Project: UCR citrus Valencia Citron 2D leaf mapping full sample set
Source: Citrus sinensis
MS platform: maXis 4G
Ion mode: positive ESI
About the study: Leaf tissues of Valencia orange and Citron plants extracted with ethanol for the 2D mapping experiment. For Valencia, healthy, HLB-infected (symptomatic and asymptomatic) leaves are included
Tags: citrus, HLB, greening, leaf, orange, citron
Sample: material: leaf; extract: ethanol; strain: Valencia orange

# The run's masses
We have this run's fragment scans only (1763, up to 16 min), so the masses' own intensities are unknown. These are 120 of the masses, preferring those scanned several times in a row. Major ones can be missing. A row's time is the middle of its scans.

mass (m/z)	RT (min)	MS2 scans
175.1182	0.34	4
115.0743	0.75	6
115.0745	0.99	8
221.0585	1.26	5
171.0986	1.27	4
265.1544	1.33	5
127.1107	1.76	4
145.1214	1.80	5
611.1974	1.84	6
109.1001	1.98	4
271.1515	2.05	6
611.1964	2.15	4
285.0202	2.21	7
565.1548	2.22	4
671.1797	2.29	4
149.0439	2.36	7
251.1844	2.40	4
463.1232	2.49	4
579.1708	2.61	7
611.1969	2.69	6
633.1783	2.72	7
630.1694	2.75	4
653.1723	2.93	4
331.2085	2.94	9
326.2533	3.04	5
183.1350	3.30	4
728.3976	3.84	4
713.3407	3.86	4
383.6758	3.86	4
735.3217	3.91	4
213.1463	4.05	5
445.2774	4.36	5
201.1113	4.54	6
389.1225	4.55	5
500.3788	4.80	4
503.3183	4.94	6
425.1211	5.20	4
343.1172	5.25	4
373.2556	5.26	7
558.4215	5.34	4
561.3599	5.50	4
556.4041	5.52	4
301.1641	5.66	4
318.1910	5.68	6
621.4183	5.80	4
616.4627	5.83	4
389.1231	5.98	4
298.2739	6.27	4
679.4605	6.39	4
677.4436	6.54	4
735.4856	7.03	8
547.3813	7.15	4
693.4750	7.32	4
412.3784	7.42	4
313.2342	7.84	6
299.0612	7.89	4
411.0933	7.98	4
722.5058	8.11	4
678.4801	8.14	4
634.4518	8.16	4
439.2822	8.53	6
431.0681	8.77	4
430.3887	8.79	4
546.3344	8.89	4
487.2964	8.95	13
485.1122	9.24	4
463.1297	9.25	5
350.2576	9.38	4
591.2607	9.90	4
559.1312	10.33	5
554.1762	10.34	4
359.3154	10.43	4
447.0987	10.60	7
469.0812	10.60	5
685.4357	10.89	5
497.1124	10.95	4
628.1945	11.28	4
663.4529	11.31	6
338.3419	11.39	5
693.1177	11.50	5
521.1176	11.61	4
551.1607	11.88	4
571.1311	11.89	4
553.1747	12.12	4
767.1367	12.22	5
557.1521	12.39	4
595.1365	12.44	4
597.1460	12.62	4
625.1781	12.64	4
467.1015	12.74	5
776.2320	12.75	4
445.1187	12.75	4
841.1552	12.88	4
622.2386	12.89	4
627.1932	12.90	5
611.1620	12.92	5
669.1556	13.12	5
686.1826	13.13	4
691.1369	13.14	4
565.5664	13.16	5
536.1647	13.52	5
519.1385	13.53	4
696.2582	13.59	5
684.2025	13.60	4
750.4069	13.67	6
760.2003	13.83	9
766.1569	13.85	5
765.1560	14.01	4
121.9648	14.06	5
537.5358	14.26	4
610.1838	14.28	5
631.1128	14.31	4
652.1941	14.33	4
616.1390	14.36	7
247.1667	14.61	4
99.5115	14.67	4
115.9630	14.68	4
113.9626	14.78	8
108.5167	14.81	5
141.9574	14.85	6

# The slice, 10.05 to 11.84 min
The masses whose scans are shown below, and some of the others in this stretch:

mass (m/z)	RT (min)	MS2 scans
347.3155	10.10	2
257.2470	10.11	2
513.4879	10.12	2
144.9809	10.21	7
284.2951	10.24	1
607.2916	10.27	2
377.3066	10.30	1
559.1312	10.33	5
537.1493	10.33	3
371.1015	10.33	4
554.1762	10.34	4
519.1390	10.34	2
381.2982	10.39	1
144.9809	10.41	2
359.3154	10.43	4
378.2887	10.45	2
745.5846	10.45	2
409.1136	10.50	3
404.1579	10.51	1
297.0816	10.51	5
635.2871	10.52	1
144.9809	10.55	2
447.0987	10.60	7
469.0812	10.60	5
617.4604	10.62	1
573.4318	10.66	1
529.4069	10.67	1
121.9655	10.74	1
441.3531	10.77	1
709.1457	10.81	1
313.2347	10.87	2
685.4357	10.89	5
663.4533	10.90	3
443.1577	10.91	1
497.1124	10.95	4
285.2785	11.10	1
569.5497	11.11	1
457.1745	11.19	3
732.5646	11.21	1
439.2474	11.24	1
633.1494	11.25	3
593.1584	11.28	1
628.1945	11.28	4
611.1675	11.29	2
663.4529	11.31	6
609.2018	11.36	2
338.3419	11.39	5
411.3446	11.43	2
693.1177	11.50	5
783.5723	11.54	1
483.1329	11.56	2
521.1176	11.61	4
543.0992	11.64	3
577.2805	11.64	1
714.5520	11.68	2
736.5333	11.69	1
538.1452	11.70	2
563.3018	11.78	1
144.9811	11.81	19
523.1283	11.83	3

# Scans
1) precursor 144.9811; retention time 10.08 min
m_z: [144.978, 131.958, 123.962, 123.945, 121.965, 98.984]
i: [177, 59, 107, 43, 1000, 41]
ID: Best ion formula, uncertain: C2H7ClO3P+. A better scan would help confirm this. Some main peaks are unassigned, so the spectrum may be mixed.

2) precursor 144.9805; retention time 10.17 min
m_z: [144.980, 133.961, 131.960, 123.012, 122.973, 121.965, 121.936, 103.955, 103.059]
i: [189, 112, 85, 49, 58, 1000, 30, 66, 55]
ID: Reads as inorganic or metal-containing ion.

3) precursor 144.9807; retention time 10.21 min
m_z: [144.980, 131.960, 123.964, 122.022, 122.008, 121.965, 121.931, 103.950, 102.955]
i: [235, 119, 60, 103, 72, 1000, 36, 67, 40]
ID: Reads as inorganic or metal-containing ion.

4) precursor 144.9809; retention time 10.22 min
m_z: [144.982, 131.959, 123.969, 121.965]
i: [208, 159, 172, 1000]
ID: Best ion formula, uncertain: C2H7ClO3P+. A better scan would help confirm this. Some main peaks are unassigned, so the spectrum may be mixed.

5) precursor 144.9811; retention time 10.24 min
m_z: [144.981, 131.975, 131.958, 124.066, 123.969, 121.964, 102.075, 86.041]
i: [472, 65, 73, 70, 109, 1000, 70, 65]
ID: Best ion formula, uncertain: C2H7ClO3P+. A better scan would help confirm this. Some main peaks are unassigned, so the spectrum may be mixed.

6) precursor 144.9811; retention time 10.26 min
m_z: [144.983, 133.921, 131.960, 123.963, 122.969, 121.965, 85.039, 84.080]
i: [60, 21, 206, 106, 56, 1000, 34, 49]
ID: Reads as inorganic or metal-containing ion.

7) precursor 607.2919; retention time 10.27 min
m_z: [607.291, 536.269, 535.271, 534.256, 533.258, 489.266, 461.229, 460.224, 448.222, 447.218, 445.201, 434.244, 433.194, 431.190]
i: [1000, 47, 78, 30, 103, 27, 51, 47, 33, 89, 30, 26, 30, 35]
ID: Likely formula C36H38N4O5 ([M+H]+, ion C36H39N4O5+). Likely class: Tetrapyrroles and derivatives.

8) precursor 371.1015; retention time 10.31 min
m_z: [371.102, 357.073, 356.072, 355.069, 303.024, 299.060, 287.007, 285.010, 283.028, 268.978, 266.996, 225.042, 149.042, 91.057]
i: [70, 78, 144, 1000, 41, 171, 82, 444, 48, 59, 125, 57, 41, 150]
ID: Reads as siloxane background ion.

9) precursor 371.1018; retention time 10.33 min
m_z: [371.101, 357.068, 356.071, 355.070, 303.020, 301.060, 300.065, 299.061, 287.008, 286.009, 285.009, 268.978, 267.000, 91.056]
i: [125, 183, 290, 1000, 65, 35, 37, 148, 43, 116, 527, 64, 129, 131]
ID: Reads as siloxane background ion.

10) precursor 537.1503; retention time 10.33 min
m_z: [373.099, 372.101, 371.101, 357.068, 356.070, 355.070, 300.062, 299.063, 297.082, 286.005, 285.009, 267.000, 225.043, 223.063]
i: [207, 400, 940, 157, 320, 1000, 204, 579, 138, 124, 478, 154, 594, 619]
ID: Reads as siloxane background ion.

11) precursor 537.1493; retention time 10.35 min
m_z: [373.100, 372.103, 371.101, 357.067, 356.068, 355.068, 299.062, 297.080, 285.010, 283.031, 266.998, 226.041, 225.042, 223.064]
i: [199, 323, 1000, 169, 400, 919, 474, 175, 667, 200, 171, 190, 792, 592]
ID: Reads as siloxane background ion.

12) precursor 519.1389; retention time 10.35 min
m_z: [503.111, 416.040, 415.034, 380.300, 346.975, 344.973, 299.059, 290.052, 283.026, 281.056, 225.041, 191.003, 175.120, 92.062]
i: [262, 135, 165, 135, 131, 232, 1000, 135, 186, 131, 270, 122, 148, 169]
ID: Reads as siloxane background ion. A better scan would help confirm this.

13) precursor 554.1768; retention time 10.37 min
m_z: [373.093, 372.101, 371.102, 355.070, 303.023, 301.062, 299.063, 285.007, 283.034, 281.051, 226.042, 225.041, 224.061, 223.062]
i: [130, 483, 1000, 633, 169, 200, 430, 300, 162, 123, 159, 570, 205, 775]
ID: No formula scored well. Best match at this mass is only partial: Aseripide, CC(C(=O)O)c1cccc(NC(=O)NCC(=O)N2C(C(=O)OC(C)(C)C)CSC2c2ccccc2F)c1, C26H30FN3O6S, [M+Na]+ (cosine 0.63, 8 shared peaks).

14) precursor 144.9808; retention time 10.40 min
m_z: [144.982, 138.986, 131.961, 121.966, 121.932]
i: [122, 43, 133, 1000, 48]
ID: Best ion formula, uncertain: C2H7ClO3P+. Some main peaks are unassigned, so the spectrum may be mixed.

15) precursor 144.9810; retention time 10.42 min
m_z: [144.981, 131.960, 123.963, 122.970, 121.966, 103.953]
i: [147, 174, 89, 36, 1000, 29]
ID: Reads as inorganic or metal-containing ion.

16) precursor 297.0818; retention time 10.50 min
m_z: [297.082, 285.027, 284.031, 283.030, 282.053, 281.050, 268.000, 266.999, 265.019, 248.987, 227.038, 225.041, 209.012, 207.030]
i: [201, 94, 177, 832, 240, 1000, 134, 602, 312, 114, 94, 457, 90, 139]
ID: Reads as siloxane background ion. A better scan would help confirm this.

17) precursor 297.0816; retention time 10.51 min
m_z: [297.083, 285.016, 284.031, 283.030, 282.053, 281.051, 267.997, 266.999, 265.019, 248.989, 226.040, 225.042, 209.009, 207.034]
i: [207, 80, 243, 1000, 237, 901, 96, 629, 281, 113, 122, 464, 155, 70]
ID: Reads as siloxane background ion. A better scan would help confirm this.

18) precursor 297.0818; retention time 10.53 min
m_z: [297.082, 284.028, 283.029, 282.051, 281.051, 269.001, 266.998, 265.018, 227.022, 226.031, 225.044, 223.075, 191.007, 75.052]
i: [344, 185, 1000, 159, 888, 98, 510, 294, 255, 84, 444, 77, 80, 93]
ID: Reads as siloxane background ion. A better scan would help confirm this.

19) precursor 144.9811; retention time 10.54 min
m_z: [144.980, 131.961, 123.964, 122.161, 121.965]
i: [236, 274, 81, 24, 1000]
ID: Reads as inorganic or metal-containing ion.

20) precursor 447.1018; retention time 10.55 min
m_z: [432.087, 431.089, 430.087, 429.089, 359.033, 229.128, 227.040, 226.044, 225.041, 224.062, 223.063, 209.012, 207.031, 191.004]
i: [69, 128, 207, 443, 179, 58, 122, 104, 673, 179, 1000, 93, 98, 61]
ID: Reads as siloxane background ion.

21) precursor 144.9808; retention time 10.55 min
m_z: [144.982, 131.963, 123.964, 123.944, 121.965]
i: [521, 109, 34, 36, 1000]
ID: Best ion formula, uncertain: C2H7ClO3P+. A better scan would help confirm this. Some main peaks are unassigned, so the spectrum may be mixed.

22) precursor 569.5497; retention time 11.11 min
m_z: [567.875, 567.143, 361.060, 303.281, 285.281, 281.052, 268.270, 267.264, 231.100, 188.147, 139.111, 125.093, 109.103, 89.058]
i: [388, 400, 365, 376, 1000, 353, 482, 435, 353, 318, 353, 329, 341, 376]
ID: Best ion formula, uncertain: C36H73O4+. Some main peaks are unassigned, so the spectrum may be mixed.

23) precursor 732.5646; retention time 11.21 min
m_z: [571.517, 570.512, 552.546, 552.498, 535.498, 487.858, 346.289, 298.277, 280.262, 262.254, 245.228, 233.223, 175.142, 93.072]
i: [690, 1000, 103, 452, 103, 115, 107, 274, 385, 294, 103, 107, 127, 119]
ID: Mass differences fit C6H10O5 to 570.512, C6H12O6 to 552.498. A weak lead: HexCer 34:1;O4, C40H77NO10, [M+H]+.

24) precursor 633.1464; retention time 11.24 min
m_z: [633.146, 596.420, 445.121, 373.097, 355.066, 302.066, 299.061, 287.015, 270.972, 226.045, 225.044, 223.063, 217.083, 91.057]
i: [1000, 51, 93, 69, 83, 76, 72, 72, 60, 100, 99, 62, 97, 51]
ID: Best ion formula, uncertain: C27H30NaO16+. A better scan would help confirm this.

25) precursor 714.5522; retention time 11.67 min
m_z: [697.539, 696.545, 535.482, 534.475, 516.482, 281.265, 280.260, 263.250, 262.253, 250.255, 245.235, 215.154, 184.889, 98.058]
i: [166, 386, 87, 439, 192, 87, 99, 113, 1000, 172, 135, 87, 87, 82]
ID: Likely the lipid HexCer 34:2;O3 (C40H75NO9, [M+H]+).

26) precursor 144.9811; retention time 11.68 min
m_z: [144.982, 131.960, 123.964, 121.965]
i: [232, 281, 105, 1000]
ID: Reads as inorganic or metal-containing ion.

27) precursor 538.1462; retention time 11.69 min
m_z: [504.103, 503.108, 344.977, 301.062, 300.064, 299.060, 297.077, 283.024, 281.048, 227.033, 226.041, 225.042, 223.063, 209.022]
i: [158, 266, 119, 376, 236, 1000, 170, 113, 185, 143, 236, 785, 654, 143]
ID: Mass differences fit H2O + NH3 to 503.108. No formula scored well. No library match.

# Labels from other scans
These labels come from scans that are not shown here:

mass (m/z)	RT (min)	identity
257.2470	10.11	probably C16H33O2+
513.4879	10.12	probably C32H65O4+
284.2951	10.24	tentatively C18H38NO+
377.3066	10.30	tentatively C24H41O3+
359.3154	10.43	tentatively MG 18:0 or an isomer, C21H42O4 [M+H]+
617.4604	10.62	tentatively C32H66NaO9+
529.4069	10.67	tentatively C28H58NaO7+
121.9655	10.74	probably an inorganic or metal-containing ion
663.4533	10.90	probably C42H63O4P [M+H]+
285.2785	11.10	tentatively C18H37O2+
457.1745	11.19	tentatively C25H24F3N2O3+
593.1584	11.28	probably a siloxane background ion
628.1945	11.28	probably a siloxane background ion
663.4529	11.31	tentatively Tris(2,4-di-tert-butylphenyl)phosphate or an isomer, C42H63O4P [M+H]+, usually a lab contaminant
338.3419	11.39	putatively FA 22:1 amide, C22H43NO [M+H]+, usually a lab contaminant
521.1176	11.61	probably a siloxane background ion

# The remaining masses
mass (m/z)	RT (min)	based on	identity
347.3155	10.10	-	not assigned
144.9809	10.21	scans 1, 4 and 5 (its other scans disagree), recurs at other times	tentatively C2H7ClO3P+ (the spectrum may be mixed) (perhaps background, or a peak's tail)
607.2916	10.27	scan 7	probably C36H38N4O5 [M+H]+
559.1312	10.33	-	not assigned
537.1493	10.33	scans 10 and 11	probably a siloxane background ion
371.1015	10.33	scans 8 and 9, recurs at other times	probably a siloxane background ion (perhaps background, or a peak's tail)
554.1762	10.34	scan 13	not assigned
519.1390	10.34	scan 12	probably a siloxane background ion
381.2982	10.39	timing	probably [M+Na]+ of the molecule that gives 359.3154 (tentatively MG 18:0 or an isomer)
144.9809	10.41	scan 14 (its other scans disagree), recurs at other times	tentatively C2H7ClO3P+ (the spectrum may be mixed) (perhaps background, or a peak's tail)
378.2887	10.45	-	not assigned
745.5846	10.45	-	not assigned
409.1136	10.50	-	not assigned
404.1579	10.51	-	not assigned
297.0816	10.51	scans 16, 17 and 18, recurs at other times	probably a siloxane background ion (perhaps background, or a peak's tail)
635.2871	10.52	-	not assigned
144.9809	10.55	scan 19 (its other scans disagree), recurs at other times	probably an inorganic or metal-containing ion (perhaps background, or a peak's tail)
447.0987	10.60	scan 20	probably a siloxane background ion
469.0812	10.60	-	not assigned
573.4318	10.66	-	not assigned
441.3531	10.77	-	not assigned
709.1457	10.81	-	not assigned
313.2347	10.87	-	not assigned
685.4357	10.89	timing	probably [M+Na]+ of the molecule that gives 663.4533 (C42H63O4P)
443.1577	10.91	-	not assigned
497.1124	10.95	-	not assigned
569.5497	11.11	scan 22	tentatively C36H73O4+ (the spectrum may be mixed)
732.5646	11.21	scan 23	tentatively HexCer 34:1;O4, C40H77NO10 [M+H]+
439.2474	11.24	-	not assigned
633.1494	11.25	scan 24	tentatively C27H30NaO16+
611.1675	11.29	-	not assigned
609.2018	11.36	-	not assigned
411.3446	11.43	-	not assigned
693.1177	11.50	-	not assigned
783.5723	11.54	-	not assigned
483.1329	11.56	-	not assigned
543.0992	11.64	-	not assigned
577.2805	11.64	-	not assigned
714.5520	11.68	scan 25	likely HexCer 34:2;O3, C40H75NO9 [M+H]+
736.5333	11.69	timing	probably [M+Na]+ of the molecule that gives 714.5520 (likely HexCer 34:2;O3)
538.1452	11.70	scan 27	not assigned
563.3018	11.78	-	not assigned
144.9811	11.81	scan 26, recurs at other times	probably an inorganic or metal-containing ion (perhaps background, or a peak's tail)
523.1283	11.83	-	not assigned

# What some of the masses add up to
- At 10.43 min, 2 masses probably come from one molecule, tentatively MG 18:0 or an isomer (C21H42O4): 359.3154 [M+H]+ and 381.2982 [M+Na]+.
- At 10.90 min, 2 masses probably come from one molecule, C42H63O4P: 663.4533 [M+H]+ and 685.4357 [M+Na]+.
- At 11.68 min, 2 masses probably come from one molecule, likely HexCer 34:2;O3 (C40H75NO9): 714.5520 [M+H]+ and 736.5333 [M+Na]+.